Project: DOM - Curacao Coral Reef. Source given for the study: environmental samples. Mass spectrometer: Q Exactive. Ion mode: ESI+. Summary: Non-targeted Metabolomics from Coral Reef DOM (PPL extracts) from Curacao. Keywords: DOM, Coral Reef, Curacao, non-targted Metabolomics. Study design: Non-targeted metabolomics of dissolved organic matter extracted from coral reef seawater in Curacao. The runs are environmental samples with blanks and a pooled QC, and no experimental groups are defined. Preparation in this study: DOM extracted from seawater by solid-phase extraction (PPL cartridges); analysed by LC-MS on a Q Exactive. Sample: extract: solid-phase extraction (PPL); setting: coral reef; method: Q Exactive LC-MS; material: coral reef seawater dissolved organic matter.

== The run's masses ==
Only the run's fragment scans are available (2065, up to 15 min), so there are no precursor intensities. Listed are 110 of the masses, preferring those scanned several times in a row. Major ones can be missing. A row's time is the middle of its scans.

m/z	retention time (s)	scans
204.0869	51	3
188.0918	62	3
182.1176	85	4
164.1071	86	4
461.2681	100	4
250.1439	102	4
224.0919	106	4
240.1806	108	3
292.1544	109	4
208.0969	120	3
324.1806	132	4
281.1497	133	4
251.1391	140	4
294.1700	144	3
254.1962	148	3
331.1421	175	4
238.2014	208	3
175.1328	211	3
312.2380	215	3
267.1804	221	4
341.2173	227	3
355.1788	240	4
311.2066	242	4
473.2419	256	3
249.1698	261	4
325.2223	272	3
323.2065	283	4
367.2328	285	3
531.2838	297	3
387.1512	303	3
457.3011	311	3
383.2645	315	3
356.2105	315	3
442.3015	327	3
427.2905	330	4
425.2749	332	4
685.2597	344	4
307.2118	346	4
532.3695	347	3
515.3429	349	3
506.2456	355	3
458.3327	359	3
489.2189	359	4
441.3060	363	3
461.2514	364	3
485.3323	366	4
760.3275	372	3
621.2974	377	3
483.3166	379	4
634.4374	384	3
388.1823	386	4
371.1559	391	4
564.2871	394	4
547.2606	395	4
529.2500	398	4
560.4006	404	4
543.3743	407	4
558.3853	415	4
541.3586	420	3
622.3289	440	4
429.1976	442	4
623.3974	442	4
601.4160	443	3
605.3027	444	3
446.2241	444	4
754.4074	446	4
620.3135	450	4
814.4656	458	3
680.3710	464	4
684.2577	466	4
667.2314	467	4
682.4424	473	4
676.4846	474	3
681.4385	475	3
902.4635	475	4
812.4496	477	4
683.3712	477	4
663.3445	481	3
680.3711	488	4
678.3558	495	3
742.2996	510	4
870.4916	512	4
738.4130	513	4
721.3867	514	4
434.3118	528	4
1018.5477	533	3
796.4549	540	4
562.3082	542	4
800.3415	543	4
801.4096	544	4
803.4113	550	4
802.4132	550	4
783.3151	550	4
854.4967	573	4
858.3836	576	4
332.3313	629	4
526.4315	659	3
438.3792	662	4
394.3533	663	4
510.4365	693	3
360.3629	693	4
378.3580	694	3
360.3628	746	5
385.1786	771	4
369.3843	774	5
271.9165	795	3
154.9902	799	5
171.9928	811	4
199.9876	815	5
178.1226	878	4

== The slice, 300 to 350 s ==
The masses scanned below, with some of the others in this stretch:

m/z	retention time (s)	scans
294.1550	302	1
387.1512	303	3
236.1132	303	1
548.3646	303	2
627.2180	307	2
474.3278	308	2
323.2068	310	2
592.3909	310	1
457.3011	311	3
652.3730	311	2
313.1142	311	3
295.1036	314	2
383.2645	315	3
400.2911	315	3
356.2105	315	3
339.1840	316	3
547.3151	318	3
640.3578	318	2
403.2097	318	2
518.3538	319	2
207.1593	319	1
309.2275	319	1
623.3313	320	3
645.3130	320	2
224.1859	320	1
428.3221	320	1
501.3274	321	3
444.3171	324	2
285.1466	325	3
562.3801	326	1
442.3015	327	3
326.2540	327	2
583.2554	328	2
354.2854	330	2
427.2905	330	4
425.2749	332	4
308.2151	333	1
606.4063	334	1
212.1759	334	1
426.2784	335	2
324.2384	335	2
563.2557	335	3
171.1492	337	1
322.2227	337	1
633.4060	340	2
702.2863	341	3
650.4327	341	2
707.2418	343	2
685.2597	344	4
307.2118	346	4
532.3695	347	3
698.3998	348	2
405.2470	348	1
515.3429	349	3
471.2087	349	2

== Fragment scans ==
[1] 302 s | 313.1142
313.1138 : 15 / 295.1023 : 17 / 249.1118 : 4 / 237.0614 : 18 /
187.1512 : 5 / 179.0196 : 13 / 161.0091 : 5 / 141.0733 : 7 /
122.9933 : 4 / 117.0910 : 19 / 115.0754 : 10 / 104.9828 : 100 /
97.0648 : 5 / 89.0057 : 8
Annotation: Ion C12H25O5S2+, likely [M+H]+ of C12H24O5S2; structure open. Estimated probability 0.90.
Peak formulas, by exact mass:
  89.0057 C3H5OS+
  97.0648 C6H9O+
  115.0754 C6H11O2+
  117.0910 C6H13O2+
  122.9933 C3H7OS2+
  141.0733 C8H13S+
  161.0091 C6H9OS2+
  179.0196 C6H11O2S2+
  187.1512 C11H23S+
  237.0614 C9H17O3S2+ (loss of C3H8O2)
  295.1023 C12H23O4S2+ (loss of H2O)
  313.1138 precursor

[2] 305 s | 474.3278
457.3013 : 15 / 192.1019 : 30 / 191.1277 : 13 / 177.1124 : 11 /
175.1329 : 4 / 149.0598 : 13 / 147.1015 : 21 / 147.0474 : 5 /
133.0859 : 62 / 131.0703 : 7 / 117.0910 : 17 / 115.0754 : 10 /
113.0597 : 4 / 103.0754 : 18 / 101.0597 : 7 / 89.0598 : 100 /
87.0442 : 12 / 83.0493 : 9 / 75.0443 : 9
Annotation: The ion is C21H48NO10+. Estimated probability 0.99.
Peak formulas, by exact mass:
  75.0443 C3H7O2+
  83.0493 C5H7O+
  87.0442 C4H7O2+
  89.0598 C4H9O2+
  101.0597 C5H9O2+
  103.0754 C5H11O2+
  113.0597 C6H9O2+
  115.0754 C6H11O2+
  117.0910 C6H13O2+
  131.0703 C6H11O3+
  133.0859 C6H13O3+
  147.1015 C7H15O3+
  149.0598 C9H9O2+
  175.1329 C9H19O3+
  177.1124 C8H17O4+
  191.1277 C9H19O4+
  192.1019 C11H14NO2+
  457.3013 C21H45O10+ (loss of NH3)

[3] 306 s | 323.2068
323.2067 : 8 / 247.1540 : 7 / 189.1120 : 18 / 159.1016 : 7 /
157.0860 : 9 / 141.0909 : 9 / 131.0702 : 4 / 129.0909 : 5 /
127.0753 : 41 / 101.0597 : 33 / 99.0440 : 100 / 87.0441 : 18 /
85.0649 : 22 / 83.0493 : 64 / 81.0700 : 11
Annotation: The ion is C15H31O7+. Estimated probability 0.93.
Peak formulas, by exact mass:
  81.0700 C6H9+
  83.0493 C5H7O+
  85.0649 C5H9O+
  87.0441 C4H7O2+
  99.0440 C5H7O2+
  101.0597 C5H9O2+
  127.0753 C7H11O2+
  129.0909 C7H13O2+
  131.0702 C6H11O3+
  141.0909 C8H13O2+
  157.0860 C8H13O3+
  159.1016 C8H15O3+
  189.1120 C9H17O4+
  247.1540 C12H23O5+ (loss of C3H8O2)
  323.2067 precursor

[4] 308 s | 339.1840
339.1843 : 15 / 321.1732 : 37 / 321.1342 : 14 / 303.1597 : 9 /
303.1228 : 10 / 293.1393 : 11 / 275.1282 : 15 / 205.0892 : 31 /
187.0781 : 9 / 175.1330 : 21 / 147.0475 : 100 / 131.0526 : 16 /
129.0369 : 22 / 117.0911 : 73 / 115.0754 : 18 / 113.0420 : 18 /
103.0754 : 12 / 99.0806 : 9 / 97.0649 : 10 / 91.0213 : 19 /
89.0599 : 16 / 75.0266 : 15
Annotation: The ion is best explained as C15H31O6S+.
Peak formulas, by exact mass:
  75.0266 C3H7S+
  89.0599 C4H9O2+
  91.0213 C3H7OS+
  97.0649 C6H9O+
  99.0806 C6H11O+
  103.0754 C5H11O2+
  113.0420 C6H9S+
  115.0754 C6H11O2+
  117.0911 C6H13O2+
  129.0369 C6H9OS+
  131.0526 C6H11OS+
  147.0475 C6H11O2S+
  175.1330 C9H19O3+
  205.0892 C9H17O3S+
  321.1732 C15H29O5S+ (loss of H2O)
  339.1843 precursor

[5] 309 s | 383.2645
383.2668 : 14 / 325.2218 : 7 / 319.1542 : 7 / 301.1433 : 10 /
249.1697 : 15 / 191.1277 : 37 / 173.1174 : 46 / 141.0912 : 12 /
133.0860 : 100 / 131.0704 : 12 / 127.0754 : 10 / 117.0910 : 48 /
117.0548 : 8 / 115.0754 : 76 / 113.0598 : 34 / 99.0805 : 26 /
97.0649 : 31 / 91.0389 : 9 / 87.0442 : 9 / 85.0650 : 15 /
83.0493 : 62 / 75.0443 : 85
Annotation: Ion C18H39O8+, likely [M+H]+ of C18H38O8; structure open. Estimated probability 0.92. Class: Organooxygen compounds.
Peak formulas, by exact mass:
  75.0443 C3H7O2+
  83.0493 C5H7O+
  85.0650 C5H9O+
  87.0442 C4H7O2+
  91.0389 C3H7O3+
  97.0649 C6H9O+
  99.0805 C6H11O+
  113.0598 C6H9O2+
  115.0754 C6H11O2+
  117.0548 C5H9O3+
  117.0910 C6H13O2+
  127.0754 C7H11O2+
  131.0704 C6H11O3+
  133.0860 C6H13O3+
  141.0912 C8H13O2+
  173.1174 C9H17O3+
  191.1277 C9H19O4+
  249.1697 C12H25O5+
  325.2218 C15H33O7+ (loss of C3H6O)
  383.2668 precursor

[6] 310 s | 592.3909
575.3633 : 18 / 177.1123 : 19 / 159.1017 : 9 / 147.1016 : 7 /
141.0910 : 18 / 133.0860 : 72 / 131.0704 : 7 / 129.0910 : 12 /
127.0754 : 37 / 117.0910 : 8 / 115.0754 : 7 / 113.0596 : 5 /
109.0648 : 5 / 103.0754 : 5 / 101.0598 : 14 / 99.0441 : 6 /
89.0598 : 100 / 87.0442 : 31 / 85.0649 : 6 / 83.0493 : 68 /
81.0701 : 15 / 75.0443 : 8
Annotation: Ion C26H58NO13+, likely [M+NH4]+ of C26H54O13; structure open. Estimated probability 0.99.
Peak formulas, by exact mass:
  75.0443 C3H7O2+
  81.0701 C6H9+
  83.0493 C5H7O+
  85.0649 C5H9O+
  87.0442 C4H7O2+
  89.0598 C4H9O2+
  99.0441 C5H7O2+
  101.0598 C5H9O2+
  103.0754 C5H11O2+
  109.0648 C7H9O+
  113.0596 C6H9O2+
  115.0754 C6H11O2+
  117.0910 C6H13O2+
  127.0754 C7H11O2+
  129.0910 C7H13O2+
  131.0704 C6H11O3+
  133.0860 C6H13O3+
  141.0910 C8H13O2+
  147.1016 C7H15O3+
  159.1017 C8H15O3+
  177.1123 C8H17O4+
  575.3633 C26H55O13+ (loss of NH3)

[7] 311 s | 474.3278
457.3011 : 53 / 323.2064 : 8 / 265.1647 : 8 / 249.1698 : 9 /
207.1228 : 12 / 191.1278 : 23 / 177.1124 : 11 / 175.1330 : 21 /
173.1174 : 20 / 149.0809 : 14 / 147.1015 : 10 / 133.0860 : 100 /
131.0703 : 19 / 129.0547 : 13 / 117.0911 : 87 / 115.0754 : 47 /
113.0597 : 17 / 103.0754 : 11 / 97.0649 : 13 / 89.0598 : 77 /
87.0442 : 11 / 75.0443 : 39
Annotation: Ion C21H48NO10+, likely [M+NH4]+ of C21H44O10; structure open. Estimated probability 1.00.
Peak formulas, by exact mass:
  75.0443 C3H7O2+
  87.0442 C4H7O2+
  89.0598 C4H9O2+
  97.0649 C6H9O+
  103.0754 C5H11O2+
  113.0597 C6H9O2+
  115.0754 C6H11O2+
  117.0911 C6H13O2+
  129.0547 C6H9O3+
  131.0703 C6H11O3+
  133.0860 C6H13O3+
  147.1015 C7H15O3+
  149.0809 C6H13O4+
  173.1174 C9H17O3+
  175.1330 C9H19O3+
  177.1124 C8H17O4+
  191.1278 C9H19O4+
  207.1228 C9H19O5+
  249.1698 C12H25O5+
  457.3011 C21H45O10+ (loss of NH3)

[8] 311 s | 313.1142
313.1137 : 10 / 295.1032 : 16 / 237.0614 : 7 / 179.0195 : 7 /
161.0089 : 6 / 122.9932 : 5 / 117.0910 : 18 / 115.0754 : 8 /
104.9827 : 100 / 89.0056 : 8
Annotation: Ion C12H25O5S2+, likely [M+H]+ of C12H24O5S2; structure open. Estimated probability 0.95.
Peak formulas, by exact mass:
  89.0056 C3H5OS+
  115.0754 C6H11O2+
  117.0910 C6H13O2+
  122.9932 C3H7OS2+
  161.0089 C6H9OS2+
  179.0195 C6H11O2S2+
  237.0614 C9H17O3S2+ (loss of C3H8O2)
  295.1032 C12H23O4S2+ (loss of H2O)
  313.1137 precursor

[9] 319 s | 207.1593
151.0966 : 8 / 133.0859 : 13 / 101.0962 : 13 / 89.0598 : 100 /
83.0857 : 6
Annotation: The ion is C10H23O4+. Estimated probability 1.00.
Peak formulas, by exact mass:
  83.0857 C6H11+
  89.0598 C4H9O2+
  101.0962 C6H13O+
  133.0859 C6H13O3+ (loss of C4H10O)
  151.0966 C6H15O4+ (loss of C4H8)

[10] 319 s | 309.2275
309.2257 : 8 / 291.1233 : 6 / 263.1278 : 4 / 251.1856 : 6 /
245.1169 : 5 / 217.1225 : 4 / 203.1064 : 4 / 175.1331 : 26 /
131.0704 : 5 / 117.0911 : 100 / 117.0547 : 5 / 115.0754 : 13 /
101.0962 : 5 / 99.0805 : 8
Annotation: Ion C15H33O6+, likely [M+H]+ of C15H32O6; structure open. Estimated probability 0.94.
Candidates for C15H32O6 [M+H]+, with the chance of each:
  PPG (5), CC(O)COC(C)COC(C)COC(C)COC(C)CO: 19%
  OCCCOCCCOCCCOCCCOCCCO: 10%
  CC(O)COCC(C)OC(C)COCC(C)OC(C)CO: 8%
  CC(O)COC(C)COCC(C)OCC(C)OCC(C)O: 5%
  CC(O)COCC(C)OCC(C)OCC(C)OCC(C)O (in silico): 3%
  something else: 55%
Peak formulas, by exact mass:
  99.0805 C6H11O+
  101.0962 C6H13O+
  115.0754 C6H11O2+
  117.0547 C5H9O3+
  117.0911 C6H13O2+
  131.0704 C6H11O3+
  175.1331 C9H19O3+
  251.1856 C12H27O5+ (loss of C3H6O)
  309.2257 precursor

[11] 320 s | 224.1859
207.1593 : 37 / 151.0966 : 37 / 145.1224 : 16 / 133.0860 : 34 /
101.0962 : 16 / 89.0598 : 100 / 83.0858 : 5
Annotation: [M+NH4]+ of C10H22O4: Triethylene glycol monobutyl ether, CCCCOCCOCCOCCO. Estimated probability 0.96.
Candidates for C10H22O4 [M+NH4]+, with the chance of each:
  Triethylene glycol monobutyl ether, CCCCOCCOCCOCCO: 96%
  something else: 4%
Peak formulas, by exact mass:
  83.0858 C6H11+
  89.0598 C4H9O2+
  101.0962 C6H13O+
  145.1224 C8H17O2+
  151.0966 C6H15O4+ (loss of C4H11N)
  207.1593 C10H23O4+ (loss of NH3)

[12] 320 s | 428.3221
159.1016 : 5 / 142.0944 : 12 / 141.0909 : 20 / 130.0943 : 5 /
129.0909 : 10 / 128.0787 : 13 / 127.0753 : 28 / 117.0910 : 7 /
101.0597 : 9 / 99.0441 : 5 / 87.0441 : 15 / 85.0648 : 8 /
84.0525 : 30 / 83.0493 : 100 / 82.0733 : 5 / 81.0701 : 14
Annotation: Best ion formula, uncertain: C20H46NO8+. The call may need more than this one scan. Estimated probability 0.64.
Peak formulas, by exact mass:
  81.0701 C6H9+
  83.0493 C5H7O+
  85.0648 C5H9O+
  87.0441 C4H7O2+
  99.0441 C5H7O2+
  101.0597 C5H9O2+
  117.0910 C6H13O2+
  127.0753 C7H11O2+
  129.0909 C7H13O2+
  141.0909 C8H13O2+
  159.1016 C8H15O3+

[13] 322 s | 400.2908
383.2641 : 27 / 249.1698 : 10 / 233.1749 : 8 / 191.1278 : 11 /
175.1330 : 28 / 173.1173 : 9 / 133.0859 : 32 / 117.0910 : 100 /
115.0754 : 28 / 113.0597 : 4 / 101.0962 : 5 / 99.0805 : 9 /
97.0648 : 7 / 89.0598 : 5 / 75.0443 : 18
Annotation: This mass peaks at the same time as that of scan 5, and together they fit one molecule, C18H38O8, as [M+H]+ there and [M+NH4]+ here. So this ion is probably C18H42NO8+.
Candidates for C18H38O8 [M+NH4]+, with the chance of each:
  CC(CO)OCC(C)OCC(C)OCC(C)OCC(C)OCC(O)CO (in silico): 7%
  CC(O)COC(C)COC(C)COC(C)COC(C)COCC(O)CO (in silico): 4%
  something else: 89%
Peak formulas, by exact mass:
  75.0443 C3H7O2+
  89.0598 C4H9O2+
  97.0648 C6H9O+
  99.0805 C6H11O+
  101.0962 C6H13O+
  113.0597 C6H9O2+
  115.0754 C6H11O2+
  117.0910 C6H13O2+
  133.0859 C6H13O3+
  173.1173 C9H17O3+
  175.1330 C9H19O3+
  191.1278 C9H19O4+
  383.2641 C18H39O8+ (loss of NH3)

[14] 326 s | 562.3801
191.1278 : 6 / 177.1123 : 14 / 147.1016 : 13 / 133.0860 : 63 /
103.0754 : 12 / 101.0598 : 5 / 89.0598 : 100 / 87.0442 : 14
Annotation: Ion C25H56NO12+, likely [M+NH4]+ of C25H52O12; structure open. Estimated probability 0.98. Class: Organooxygen compounds.
Candidates for C25H52O12 [M+NH4]+, with the chance of each:
  CC(C)OCCOCCOCCOCCOCCOCCOCCOCCOCCOCCOCCO: 6%
  CCOCCOCCOCCOCCOCCOCCOCCOCCOCCOCCOCCOC: 5%
  CC(COCCOCCOCCOCCOCCO)OCC(C)OCC(C)OCCOCCOCCO (in silico): 4%
  something else: 85%
Peak formulas, by exact mass:
  87.0442 C4H7O2+
  89.0598 C4H9O2+
  101.0598 C5H9O2+
  103.0754 C5H11O2+
  133.0860 C6H13O3+
  147.1016 C7H15O3+
  177.1123 C8H17O4+
  191.1278 C9H19O4+

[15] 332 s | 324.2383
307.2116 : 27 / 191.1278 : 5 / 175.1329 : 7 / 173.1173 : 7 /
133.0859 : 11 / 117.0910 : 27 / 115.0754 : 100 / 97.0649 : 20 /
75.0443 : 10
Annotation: Ion C15H34NO6+, likely [M+NH4]+ of C15H30O6; structure open. Estimated probability 0.98.
Peak formulas, by exact mass:
  75.0443 C3H7O2+
  97.0649 C6H9O+
  115.0754 C6H11O2+
  117.0910 C6H13O2+
  133.0859 C6H13O3+
  173.1173 C9H17O3+
  175.1329 C9H19O3+
  191.1278 C9H19O4+
  307.2116 C15H31O6+ (loss of NH3)

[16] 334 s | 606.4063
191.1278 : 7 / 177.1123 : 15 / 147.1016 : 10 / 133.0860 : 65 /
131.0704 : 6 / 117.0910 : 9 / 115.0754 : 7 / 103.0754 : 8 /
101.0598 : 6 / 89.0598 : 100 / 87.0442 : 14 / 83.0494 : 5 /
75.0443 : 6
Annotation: Ion C27H60NO13+, likely [M+NH4]+ of C27H56O13; structure open. Estimated probability 0.97. Class: Organooxygen compounds.
Peak formulas, by exact mass:
  75.0443 C3H7O2+
  83.0494 C5H7O+
  87.0442 C4H7O2+
  89.0598 C4H9O2+
  101.0598 C5H9O2+
  103.0754 C5H11O2+
  115.0754 C6H11O2+
  117.0910 C6H13O2+
  131.0704 C6H11O3+
  133.0860 C6H13O3+
  147.1016 C7H15O3+
  177.1123 C8H17O4+
  191.1278 C9H19O4+

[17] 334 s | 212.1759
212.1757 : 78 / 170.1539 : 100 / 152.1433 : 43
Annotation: Ion C11H22N3O+, likely [M+H]+ of C11H21N3O; structure open. Estimated probability 0.82.
Peak formulas, by exact mass:
  152.1433 C10H18N+ (loss of CH4N2O)
  170.1539 C10H20NO+ (loss of CH2N2)
  212.1757 precursor

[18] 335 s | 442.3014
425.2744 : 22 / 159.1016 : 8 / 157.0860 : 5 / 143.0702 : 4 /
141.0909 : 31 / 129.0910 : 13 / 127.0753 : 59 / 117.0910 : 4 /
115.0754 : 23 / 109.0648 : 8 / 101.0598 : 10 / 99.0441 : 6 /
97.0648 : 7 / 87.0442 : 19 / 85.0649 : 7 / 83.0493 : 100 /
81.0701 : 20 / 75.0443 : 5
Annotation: Ion C20H44NO9+, likely [M+NH4]+ of C20H40O9; structure open. Estimated probability 0.82.
Peak formulas, by exact mass:
  75.0443 C3H7O2+
  81.0701 C6H9+
  83.0493 C5H7O+
  85.0649 C5H9O+
  87.0442 C4H7O2+
  97.0648 C6H9O+
  99.0441 C5H7O2+
  101.0598 C5H9O2+
  109.0648 C7H9O+
  115.0754 C6H11O2+
  117.0910 C6H13O2+
  127.0753 C7H11O2+
  129.0910 C7H13O2+
  141.0909 C8H13O2+
  143.0702 C7H11O3+
  157.0860 C8H13O3+
  159.1016 C8H15O3+
  425.2744 C20H41O9+ (loss of NH3)

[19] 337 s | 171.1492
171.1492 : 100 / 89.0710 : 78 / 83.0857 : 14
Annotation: Ion C9H19N2O+, likely [M+H]+ of C9H18N2O; structure open. Estimated probability 0.96.
Peak formulas, by exact mass:
  83.0857 C6H11+ (loss of C3H8N2O)
  89.0710 C3H9N2O+ (loss of C6H10)
  171.1492 precursor

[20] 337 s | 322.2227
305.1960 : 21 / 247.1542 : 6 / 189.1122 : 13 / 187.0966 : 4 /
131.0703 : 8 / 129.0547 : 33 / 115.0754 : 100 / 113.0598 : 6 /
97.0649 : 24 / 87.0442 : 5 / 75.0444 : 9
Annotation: Ion C15H32NO6+, likely [M+NH4]+ of C15H28O6; structure open. Estimated probability 0.99.
Peak formulas, by exact mass:
  75.0444 C3H7O2+
  87.0442 C4H7O2+
  97.0649 C6H9O+
  113.0598 C6H9O2+
  115.0754 C6H11O2+
  129.0547 C6H9O3+
  131.0703 C6H11O3+
  189.1122 C9H17O4+
  247.1542 C12H23O5+ (loss of C3H9NO)
  305.1960 C15H29O6+ (loss of NH3)

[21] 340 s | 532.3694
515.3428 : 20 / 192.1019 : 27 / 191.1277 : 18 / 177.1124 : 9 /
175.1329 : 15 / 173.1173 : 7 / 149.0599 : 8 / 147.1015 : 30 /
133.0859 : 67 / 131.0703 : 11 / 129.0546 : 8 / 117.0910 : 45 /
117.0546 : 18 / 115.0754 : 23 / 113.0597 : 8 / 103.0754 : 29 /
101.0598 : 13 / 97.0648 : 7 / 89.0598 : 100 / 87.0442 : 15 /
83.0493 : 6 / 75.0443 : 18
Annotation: The ion is C24H54NO11+. Estimated probability 0.97. Class: Organooxygen compounds.
Peak formulas, by exact mass:
  75.0443 C3H7O2+
  83.0493 C5H7O+
  87.0442 C4H7O2+
  89.0598 C4H9O2+
  97.0648 C6H9O+
  101.0598 C5H9O2+
  103.0754 C5H11O2+
  113.0597 C6H9O2+
  115.0754 C6H11O2+
  117.0546 C5H9O3+
  117.0910 C6H13O2+
  129.0546 C6H9O3+
  131.0703 C6H11O3+
  133.0859 C6H13O3+
  147.1015 C7H15O3+
  149.0599 C9H9O2+
  173.1173 C9H17O3+
  175.1329 C9H19O3+
  177.1124 C8H17O4+
  191.1277 C9H19O4+
  192.1019 C11H14NO2+
  515.3428 C24H51O11+ (loss of NH3)

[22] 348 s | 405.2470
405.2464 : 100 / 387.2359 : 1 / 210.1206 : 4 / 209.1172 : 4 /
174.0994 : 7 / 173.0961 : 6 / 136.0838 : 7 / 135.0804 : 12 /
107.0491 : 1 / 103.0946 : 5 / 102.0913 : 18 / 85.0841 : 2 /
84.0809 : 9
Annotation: Ion C23H34NO5+, likely [M+H]+ of C23H33NO5; structure open. Estimated probability 0.90. Class: Benzene and substituted derivatives. What was isolated is the M+1 isotope of that ion.

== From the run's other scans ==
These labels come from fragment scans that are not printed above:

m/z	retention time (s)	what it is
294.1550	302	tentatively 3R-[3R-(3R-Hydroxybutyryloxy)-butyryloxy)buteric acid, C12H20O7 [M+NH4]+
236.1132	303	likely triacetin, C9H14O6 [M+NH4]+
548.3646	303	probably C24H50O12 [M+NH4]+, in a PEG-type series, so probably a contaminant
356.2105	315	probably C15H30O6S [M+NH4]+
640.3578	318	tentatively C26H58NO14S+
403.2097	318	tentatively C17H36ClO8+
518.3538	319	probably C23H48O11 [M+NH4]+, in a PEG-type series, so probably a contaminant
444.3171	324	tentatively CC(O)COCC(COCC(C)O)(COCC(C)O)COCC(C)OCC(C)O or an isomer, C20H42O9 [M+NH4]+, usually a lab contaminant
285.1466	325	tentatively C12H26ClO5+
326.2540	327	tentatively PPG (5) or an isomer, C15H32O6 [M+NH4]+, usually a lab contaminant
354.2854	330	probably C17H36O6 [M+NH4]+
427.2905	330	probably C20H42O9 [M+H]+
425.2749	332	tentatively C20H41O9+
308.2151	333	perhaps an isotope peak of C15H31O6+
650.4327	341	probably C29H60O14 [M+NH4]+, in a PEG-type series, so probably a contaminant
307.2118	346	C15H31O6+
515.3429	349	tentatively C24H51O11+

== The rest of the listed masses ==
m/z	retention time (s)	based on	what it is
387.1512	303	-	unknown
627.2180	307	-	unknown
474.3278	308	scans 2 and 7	probably C21H44O10 [M+NH4]+, in a PEG-type series, so probably a contaminant
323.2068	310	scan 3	C15H31O7+
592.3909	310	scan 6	probably C26H54O13 [M+NH4]+, in a PEG-type series, so probably a contaminant
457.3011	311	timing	probably [M+H]+ of the molecule that gives 474.3278 (C21H44O10), in a PEG-type series, so probably a contaminant
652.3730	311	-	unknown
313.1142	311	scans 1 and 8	probably C12H24O5S2 [M+H]+
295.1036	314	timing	probably [M+H-H2O]+ of the molecule that gives 313.1142 (C12H24O5S2)
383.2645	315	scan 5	probably C18H38O8 [M+H]+
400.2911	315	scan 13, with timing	probably [M+NH4]+ of the molecule that gives 383.2645 (C18H38O8)
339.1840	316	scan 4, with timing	probably [M+H]+ of the molecule that gives 356.2105 (C15H30O6S)
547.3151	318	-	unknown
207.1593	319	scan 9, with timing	probably [M+H]+ of the molecule that gives 224.1859 (Triethylene glycol monobutyl ether), usually a lab contaminant
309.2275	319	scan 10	probably C15H32O6 [M+H]+
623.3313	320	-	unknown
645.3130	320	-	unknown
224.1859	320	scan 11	Triethylene glycol monobutyl ether, C10H22O4 [M+NH4]+, usually a lab contaminant
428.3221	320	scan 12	tentatively C20H46NO8+
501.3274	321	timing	probably [M+H]+ of the molecule that gives 518.3538 (C23H48O11), in a PEG-type series, so probably a contaminant
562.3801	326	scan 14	probably C25H52O12 [M+NH4]+, in a PEG-type series, so probably a contaminant
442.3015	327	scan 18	probably C20H40O9 [M+NH4]+
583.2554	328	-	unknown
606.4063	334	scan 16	probably C27H56O13 [M+NH4]+, in a PEG-type series, so probably a contaminant
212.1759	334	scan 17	probably C11H21N3O [M+H]+
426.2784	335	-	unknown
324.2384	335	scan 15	probably C15H30O6 [M+NH4]+
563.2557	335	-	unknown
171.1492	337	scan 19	probably C9H18N2O [M+H]+
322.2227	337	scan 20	probably C15H28O6 [M+NH4]+
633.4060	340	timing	probably [M+H]+ of the molecule that gives 650.4327 (C29H60O14), in a PEG-type series, so probably a contaminant
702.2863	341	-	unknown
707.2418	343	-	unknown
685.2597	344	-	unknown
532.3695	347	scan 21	C24H54NO11+
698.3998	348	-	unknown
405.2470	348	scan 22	perhaps an isotope peak of C23H34NO5+
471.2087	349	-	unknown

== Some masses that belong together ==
- At 308 s, 2 masses probably come from one molecule, C21H44O10, in a PEG-type series, so probably a contaminant: 474.3278 [M+NH4]+ and 457.3011 [M+H]+.
- At 311 s, 2 masses probably come from one molecule, C12H24O5S2: 313.1142 [M+H]+ and 295.1036 [M+H-H2O]+.
- At 315 s, 2 masses probably come from one molecule, C18H38O8: 383.2645 [M+H]+ and 400.2911 [M+NH4]+.
- At 315 s, 2 masses probably come from one molecule, C15H30O6S: 356.2105 [M+NH4]+ and 339.1840 [M+H]+.
- At 319 s, 2 masses probably come from one molecule, C23H48O11, in a PEG-type series, so probably a contaminant: 518.3538 [M+NH4]+ and 501.3274 [M+H]+.
- At 320 s, 2 masses probably come from one molecule, Triethylene glycol monobutyl ether (C10H22O4), usually a lab contaminant: 224.1859 [M+NH4]+ and 207.1593 [M+H]+.
- At 341 s, 2 masses probably come from one molecule, C29H60O14, in a PEG-type series, so probably a contaminant: 650.4327 [M+NH4]+ and 633.4060 [M+H]+.